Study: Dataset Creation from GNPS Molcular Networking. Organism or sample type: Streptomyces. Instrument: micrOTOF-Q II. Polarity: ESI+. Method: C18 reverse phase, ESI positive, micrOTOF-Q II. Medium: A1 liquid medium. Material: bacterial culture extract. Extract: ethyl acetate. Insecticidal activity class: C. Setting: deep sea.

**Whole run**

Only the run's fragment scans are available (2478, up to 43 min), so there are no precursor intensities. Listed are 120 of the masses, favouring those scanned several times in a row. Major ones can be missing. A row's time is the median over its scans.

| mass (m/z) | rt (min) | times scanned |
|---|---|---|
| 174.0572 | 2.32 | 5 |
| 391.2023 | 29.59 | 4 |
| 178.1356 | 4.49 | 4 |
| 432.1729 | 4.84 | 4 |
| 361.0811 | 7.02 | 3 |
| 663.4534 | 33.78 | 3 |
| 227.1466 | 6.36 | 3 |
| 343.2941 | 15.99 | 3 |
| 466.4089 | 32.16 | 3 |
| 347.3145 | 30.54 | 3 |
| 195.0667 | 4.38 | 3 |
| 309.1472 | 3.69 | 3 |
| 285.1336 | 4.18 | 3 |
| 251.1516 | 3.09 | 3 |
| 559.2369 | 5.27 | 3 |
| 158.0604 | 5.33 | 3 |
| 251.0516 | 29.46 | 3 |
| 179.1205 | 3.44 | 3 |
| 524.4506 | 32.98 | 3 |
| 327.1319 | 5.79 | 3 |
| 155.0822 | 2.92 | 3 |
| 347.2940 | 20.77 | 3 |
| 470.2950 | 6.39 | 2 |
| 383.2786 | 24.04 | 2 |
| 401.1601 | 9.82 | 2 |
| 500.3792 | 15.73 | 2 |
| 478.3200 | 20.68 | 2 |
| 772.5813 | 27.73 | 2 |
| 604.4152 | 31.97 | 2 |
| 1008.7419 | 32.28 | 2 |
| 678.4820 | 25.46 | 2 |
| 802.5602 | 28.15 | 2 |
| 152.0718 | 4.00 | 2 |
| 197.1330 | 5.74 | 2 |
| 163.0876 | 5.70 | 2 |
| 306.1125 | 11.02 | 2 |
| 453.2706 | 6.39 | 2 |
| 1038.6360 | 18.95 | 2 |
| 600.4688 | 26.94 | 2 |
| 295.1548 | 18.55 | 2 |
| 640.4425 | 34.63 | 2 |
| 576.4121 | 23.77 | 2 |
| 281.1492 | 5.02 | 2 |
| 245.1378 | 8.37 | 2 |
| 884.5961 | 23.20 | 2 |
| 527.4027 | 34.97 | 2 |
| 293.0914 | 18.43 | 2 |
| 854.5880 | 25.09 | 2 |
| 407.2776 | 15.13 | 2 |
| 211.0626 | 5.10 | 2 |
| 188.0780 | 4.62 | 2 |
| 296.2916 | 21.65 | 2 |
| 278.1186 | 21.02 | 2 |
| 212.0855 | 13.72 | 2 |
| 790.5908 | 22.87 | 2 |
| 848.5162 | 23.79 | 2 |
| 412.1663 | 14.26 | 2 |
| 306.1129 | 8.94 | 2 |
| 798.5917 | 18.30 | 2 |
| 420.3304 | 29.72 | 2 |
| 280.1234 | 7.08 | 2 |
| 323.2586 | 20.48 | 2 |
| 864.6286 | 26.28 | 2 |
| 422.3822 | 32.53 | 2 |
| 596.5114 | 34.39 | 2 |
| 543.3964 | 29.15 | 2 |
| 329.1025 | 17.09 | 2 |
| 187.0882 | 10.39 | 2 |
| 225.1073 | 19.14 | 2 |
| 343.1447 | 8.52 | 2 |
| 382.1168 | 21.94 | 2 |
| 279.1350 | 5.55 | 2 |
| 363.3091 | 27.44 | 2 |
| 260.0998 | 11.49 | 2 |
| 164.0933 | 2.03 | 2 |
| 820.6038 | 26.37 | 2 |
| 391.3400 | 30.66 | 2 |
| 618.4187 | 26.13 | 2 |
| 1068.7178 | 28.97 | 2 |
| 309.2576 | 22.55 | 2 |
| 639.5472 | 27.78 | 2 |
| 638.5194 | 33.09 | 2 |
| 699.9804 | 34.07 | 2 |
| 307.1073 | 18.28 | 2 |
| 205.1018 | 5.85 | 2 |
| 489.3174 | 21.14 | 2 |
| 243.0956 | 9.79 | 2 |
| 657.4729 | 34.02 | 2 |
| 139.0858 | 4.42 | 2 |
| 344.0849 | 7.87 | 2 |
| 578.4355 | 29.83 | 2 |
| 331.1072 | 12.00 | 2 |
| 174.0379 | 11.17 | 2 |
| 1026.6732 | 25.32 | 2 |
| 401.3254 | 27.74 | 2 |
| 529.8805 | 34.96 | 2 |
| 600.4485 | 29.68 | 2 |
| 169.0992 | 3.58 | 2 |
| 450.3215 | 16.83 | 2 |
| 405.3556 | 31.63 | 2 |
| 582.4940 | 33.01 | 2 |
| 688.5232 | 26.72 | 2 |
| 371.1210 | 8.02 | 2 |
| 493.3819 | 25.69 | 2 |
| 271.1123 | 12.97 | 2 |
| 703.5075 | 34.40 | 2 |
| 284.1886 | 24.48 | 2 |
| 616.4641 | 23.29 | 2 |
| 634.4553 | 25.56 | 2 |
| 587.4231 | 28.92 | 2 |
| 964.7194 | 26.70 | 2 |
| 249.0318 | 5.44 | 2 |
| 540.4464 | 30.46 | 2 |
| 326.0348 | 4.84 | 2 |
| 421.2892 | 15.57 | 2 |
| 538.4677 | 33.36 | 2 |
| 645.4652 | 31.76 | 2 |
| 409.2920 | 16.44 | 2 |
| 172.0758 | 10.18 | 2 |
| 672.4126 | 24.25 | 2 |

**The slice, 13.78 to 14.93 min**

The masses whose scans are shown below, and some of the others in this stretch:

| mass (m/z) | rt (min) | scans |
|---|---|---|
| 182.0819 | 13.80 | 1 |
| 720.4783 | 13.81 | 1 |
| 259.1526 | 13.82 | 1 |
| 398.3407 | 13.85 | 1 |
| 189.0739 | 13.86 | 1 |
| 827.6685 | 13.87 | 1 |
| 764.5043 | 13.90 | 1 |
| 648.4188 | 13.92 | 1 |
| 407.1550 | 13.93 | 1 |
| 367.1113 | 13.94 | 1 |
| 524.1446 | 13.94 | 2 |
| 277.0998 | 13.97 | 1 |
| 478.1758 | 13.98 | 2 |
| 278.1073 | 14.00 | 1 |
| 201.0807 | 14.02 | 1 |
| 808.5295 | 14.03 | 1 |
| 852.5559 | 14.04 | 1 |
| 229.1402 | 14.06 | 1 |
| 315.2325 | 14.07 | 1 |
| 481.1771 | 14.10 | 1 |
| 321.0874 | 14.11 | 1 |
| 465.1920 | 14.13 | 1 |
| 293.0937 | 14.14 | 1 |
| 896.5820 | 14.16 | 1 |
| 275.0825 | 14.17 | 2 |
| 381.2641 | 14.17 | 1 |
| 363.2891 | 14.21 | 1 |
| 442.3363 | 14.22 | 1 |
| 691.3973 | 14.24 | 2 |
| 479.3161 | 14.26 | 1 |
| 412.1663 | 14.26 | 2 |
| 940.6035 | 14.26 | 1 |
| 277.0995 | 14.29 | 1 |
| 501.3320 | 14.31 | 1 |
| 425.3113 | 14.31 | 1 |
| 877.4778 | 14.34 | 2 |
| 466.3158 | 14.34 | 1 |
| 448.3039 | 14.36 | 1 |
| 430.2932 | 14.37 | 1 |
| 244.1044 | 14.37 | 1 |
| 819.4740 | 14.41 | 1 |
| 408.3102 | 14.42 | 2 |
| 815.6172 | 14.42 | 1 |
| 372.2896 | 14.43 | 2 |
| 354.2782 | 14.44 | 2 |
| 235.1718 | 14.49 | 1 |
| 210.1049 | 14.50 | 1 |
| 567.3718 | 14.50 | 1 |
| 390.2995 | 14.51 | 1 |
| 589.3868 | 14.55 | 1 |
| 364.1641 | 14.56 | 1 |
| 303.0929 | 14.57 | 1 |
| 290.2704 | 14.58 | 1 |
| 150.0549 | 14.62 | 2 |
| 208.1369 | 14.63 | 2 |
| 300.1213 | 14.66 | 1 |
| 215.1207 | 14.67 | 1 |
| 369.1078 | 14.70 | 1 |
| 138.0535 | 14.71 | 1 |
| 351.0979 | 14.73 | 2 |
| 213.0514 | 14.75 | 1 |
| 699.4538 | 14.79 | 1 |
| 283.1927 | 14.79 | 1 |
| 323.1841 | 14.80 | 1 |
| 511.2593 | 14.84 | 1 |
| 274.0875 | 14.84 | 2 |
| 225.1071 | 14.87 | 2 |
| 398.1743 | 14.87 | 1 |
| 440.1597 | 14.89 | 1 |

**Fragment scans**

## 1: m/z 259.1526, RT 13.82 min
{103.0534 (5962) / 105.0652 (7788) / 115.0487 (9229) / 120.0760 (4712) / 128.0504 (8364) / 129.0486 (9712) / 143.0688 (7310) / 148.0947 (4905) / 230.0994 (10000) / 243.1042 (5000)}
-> Small ions: 103.0534 C8H7+.

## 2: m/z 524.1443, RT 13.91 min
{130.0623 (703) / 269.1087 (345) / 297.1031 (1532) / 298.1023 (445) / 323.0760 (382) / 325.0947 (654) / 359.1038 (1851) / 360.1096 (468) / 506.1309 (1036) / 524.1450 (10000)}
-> Mass differences fit H2O to 506.1309.

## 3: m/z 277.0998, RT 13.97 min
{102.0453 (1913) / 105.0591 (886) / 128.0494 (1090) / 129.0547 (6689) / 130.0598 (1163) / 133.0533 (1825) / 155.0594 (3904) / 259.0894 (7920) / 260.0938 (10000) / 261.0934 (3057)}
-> Mass differences fit H2O to 259.0894. Small ions: 128.0494 C9H6N+.

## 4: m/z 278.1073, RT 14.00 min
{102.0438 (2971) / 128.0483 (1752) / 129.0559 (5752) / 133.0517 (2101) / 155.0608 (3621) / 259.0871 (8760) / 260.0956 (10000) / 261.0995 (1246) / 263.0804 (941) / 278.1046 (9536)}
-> Mass differences fit H2O to 260.0956.

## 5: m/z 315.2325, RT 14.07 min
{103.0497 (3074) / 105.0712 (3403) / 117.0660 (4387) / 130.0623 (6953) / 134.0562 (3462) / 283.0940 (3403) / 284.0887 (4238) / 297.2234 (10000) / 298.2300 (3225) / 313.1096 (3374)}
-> Tentative composition C21H31O2+. Much of the strong signal is not assigned to this ion.

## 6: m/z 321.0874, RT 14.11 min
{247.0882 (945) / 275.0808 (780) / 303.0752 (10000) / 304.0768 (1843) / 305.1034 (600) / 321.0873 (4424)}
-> Mass differences fit H2O to 303.0752. Candidate ion formulas, none certain: C15H14FN2O5+ 0.65. The first would be C15H13FN2O5 as [M+H]+. If C15H14FN2O5+: fragment formulas: 303.0752 C15H12FN2O4+, 275.0808 C14H12FN2O3+, 247.0882 C13H12FN2O2+.

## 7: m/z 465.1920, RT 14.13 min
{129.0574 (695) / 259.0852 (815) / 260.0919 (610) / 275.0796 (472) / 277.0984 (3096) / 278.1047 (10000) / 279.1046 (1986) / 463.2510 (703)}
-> Tentative composition C28H25N4O3+. Estimated probability 0.58.
Fragment ions: 279.1046 = C21H13N+•; 278.1047 = C17H14N2O2+•; 277.0984 = C22H13+; 275.0796 = C17H11N2O2+; 259.0852 = C17H11N2O+

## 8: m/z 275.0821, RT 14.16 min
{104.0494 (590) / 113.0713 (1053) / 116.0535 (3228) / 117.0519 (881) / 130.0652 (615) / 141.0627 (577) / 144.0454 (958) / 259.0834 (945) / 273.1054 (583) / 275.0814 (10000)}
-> Tentative composition C17H11N2O2+. Another ion of the same compound would help confirm this.

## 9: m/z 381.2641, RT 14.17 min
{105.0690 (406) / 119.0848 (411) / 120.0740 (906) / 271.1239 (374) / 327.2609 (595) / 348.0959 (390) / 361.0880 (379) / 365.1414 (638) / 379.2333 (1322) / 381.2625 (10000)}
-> Small ions: 119.0848 C9H11+, 105.0690 C8H9+.

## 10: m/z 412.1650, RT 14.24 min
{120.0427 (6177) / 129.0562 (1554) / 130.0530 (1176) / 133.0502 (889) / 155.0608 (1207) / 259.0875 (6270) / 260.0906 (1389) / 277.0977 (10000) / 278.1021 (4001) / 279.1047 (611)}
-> Unknown.

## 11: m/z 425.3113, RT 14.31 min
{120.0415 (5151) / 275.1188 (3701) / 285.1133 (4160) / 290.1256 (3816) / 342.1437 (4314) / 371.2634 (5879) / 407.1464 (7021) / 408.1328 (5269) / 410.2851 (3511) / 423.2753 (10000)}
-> Not annotated.

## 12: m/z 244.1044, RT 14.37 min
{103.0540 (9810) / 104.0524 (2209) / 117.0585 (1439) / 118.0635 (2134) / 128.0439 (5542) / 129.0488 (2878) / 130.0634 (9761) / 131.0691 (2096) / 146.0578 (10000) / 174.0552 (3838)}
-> Small ions: 103.0540 C8H7+.

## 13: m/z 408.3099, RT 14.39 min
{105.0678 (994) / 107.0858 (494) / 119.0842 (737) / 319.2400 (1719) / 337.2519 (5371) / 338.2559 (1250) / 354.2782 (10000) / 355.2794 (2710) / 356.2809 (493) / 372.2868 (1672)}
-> C24H42NO4+; most likely C24H41NO4 as [M+H]+. No structure assigned. Estimated probability 0.99.
Ranked candidates for C24H41NO4 [M+H]+: 0.17 CC(CCC(N)=O)C1CCC2C3C(O)CC4CC(O)CCC4(C)C3CC(O)C12C; 0.03 CC(CCC(N)=O)C1CCC2C3C(O)C(O)C4CC(O)CCC4(C)C3CCC12C (in silico); 0.80 something else
Fragment ions: 372.2868 = C24H38NO2+ (2 H2O lost); 354.2782 = C24H36NO+ (3 H2O lost); 337.2519 = C24H33O+; 319.2400 = C24H31+; 119.0842 = C9H11+; 107.0858 = C8H11+

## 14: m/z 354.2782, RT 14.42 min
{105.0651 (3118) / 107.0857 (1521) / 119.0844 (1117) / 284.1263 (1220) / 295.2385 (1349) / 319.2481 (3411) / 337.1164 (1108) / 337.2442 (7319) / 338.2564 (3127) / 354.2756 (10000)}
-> Tentative composition C24H36NO+. Another ion of the same compound would help confirm this.

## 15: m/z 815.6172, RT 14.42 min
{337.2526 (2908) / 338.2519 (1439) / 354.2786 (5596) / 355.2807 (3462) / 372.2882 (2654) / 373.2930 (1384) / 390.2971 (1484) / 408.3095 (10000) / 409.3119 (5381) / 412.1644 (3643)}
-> Appears at about the same time as scan 13, and together they fit one molecule, C24H41NO4, as [M+H]+ there and [2M+H]+ here. That would make the ion C48H83N2O8+.
Fragment ions: 409.3119 = C21H45O7+; 408.3095 = C24H42NO4+; 390.2971 = C24H40NO3+; 373.2930 = C21H41O5+; 372.2882 = C24H38NO2+; 355.2807 = C21H39O4+; 354.2786 = C24H36NO+; 338.2519 = C16H36NO6+; 337.2526 = C24H33O+

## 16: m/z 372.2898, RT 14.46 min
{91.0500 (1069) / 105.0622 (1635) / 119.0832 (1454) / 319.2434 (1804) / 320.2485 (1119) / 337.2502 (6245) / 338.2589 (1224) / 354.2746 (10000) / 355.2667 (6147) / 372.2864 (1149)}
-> Appears at about the same time as scan 13, and the two masses fit one molecule, C24H41NO4, as [M+H]+ there and [M+H-2H2O]+ here. So this ion is probably C24H38NO2+.

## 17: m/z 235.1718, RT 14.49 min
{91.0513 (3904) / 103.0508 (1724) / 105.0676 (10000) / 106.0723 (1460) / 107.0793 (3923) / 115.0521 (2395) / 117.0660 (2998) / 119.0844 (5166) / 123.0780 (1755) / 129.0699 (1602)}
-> Unknown.

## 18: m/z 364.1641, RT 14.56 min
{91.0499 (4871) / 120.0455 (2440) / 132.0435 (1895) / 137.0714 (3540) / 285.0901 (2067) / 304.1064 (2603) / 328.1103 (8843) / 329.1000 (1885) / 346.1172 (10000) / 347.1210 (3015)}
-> No confident match or formula.

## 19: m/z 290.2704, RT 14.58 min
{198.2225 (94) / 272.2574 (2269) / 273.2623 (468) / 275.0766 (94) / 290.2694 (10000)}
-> Mass differences fit H2O to 272.2574. Candidate ion formulas, none certain: C16H36NO3+ 0.59. The first would be C16H35NO3 as [M+H]+.

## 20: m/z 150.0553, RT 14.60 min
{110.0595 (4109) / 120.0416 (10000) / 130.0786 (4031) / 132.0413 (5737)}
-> C8H8NO2+; most likely C8H7NO2 as [M+H]+. No structure assigned.

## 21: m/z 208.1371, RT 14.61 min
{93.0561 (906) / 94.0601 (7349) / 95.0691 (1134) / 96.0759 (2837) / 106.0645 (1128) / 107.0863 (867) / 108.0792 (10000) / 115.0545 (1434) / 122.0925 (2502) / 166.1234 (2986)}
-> No annotation.

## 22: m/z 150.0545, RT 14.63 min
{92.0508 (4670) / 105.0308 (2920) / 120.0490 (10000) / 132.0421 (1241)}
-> Tentative composition C8H8NO2+. Much of the strong signal is not assigned to this ion.

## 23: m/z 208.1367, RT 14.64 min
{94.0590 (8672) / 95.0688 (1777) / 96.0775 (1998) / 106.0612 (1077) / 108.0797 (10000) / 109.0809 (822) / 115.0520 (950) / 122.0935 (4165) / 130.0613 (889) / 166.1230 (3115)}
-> No annotation.

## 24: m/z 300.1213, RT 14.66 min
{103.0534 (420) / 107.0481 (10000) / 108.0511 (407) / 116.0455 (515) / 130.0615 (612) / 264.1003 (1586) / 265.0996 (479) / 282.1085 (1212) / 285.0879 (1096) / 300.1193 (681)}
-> Mass differences fit H2O to 282.1085, 2 H2O to 264.1003. Candidate ion formulas, none certain: C15H19NNaO4+ 0.08.

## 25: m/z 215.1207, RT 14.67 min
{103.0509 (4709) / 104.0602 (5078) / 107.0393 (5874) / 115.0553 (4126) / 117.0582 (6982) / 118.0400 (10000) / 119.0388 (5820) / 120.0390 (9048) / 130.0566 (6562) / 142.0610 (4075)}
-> No annotation.

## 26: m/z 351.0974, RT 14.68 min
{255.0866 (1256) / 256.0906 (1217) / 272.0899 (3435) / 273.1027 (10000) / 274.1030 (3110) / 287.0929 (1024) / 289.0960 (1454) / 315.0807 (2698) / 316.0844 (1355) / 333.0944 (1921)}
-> The ion is C19H15N2O5+. Another ion of the same compound would help confirm this. Estimated probability 0.96.
Fragment ions: 316.0844 = C19H12N2O3+•; 289.0960 = C18H13N2O2+ (CH2O3 lost); 273.1027 = C18H13N2O+ (CH2O4 lost); 255.0866 = C15H13NO3+•

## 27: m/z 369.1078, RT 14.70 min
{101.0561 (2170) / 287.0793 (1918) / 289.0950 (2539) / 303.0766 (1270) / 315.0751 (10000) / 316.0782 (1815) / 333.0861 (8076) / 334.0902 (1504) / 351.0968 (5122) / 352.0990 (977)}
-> C19H17N2O6+; most likely C19H16N2O6 as [M+H]+. No structure assigned. Estimated probability 0.94.
Fragment ions: 351.0968 = C19H15N2O5+ (H2O lost); 333.0861 = C19H13N2O4+ (2 H2O lost); 315.0751 = C19H11N2O3+ (3 H2O lost); 303.0766 = C18H11N2O3+; 289.0950 = C18H13N2O2+ (CH4O4 lost); 287.0793 = C18H11N2O2+

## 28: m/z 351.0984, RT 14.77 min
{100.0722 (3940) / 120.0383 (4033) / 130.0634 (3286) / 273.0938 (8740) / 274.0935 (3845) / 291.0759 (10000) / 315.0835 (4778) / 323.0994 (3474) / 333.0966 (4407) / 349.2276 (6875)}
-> Appears at about the same time as scan 27, and together they fit one molecule, C19H16N2O6, as [M+H]+ there and [M+H-H2O]+ here. So this ion is probably C19H15N2O5+.

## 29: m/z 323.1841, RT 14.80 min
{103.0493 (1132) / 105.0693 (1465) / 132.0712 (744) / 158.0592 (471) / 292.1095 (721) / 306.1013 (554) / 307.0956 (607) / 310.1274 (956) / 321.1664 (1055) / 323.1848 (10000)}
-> Small ions: 105.0693 C8H9+, 103.0493 C3H7N2O2+.

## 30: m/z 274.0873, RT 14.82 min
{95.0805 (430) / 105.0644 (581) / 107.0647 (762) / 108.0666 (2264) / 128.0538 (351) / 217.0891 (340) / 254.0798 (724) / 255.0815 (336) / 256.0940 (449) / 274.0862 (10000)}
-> Mass differences fit HF to 254.0798.

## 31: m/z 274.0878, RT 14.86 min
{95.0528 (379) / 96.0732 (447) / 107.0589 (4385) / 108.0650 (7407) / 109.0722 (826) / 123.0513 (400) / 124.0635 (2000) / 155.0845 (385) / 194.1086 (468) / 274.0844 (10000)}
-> Small ions: 155.0845 C12H11+, 108.0650 C3H10NO3+.

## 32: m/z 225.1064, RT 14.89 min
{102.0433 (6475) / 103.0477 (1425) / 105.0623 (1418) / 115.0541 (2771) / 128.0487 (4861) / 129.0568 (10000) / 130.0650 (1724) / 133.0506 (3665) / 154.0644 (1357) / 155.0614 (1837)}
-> Not annotated.

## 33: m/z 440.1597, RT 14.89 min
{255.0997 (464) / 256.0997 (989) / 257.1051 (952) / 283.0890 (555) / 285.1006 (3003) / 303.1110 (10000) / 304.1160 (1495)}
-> Unknown.

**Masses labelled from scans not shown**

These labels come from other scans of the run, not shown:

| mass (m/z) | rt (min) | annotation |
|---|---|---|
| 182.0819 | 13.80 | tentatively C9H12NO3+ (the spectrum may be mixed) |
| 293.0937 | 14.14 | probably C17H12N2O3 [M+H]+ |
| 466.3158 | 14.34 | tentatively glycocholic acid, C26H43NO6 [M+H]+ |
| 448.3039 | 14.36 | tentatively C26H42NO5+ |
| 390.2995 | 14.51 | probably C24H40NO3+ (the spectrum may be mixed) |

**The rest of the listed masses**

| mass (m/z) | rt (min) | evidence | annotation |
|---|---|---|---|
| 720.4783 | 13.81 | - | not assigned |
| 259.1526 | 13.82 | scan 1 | not assigned |
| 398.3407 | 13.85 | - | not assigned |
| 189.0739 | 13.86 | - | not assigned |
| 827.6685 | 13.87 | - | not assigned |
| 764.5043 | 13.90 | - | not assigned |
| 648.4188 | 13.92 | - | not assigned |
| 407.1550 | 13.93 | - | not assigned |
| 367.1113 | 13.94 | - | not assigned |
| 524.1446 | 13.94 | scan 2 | not assigned |
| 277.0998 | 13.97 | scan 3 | not assigned |
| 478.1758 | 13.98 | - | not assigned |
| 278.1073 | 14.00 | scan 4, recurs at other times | not assigned (perhaps background, or a peak's tail) |
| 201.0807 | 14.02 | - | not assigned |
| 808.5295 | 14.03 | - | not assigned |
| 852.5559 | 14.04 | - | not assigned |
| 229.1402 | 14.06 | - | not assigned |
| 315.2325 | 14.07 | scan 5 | tentatively C21H31O2+ (the spectrum may be mixed) |
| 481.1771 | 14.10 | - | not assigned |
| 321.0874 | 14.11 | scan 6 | not assigned |
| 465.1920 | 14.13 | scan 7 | tentatively C28H25N4O3+ |
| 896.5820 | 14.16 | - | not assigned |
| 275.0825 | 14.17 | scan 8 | tentatively C17H11N2O2+ |
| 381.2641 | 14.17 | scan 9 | not assigned |
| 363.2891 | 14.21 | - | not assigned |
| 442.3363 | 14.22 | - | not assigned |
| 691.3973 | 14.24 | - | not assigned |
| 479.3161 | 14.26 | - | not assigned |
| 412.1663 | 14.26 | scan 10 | not assigned |
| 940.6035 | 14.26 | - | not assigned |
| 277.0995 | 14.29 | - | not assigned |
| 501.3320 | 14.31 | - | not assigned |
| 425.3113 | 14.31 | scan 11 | not assigned |
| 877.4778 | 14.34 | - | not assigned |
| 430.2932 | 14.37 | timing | probably [M+Na]+ of the molecule that gives 408.3102 (C24H41NO4) |
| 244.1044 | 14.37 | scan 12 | not assigned |
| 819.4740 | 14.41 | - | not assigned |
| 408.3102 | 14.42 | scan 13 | probably C24H41NO4 [M+H]+ |
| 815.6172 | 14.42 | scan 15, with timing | probably [2M+H]+ of the molecule that gives 408.3102 (C24H41NO4) |
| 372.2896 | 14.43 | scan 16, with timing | probably [M+H-2H2O]+ of the molecule that gives 408.3102 (C24H41NO4) |
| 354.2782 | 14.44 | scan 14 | tentatively C24H36NO+ |
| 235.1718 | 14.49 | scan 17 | not assigned |
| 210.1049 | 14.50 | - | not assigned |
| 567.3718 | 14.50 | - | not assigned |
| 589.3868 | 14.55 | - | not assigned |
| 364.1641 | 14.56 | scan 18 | not assigned |
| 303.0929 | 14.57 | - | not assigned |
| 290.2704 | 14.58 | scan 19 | not assigned |
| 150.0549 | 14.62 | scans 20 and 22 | probably C8H7NO2 [M+H]+ |
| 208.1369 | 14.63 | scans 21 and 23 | not assigned |
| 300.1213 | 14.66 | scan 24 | not assigned |
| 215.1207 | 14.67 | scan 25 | not assigned |
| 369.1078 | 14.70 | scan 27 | probably C19H16N2O6 [M+H]+ |
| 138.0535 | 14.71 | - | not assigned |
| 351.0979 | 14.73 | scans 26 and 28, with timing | probably [M+H-H2O]+ of the molecule that gives 369.1078 (C19H16N2O6) |
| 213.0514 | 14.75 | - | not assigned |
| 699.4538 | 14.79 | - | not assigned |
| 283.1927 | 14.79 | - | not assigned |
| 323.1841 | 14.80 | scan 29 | not assigned |
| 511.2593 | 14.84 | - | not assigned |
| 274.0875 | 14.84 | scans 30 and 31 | not assigned |
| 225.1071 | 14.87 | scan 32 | not assigned |
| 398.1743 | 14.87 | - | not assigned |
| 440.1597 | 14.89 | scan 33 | not assigned |

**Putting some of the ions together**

- At 14.42 min, 4 masses probably come from one molecule, C24H41NO4: 408.3102 [M+H]+, 430.2932 [M+Na]+, 372.2896 [M+H-2H2O]+ and 815.6172 [2M+H]+.
- At 14.70 min, 2 masses probably come from one molecule, C19H16N2O6: 369.1078 [M+H]+ and 351.0979 [M+H-H2O]+.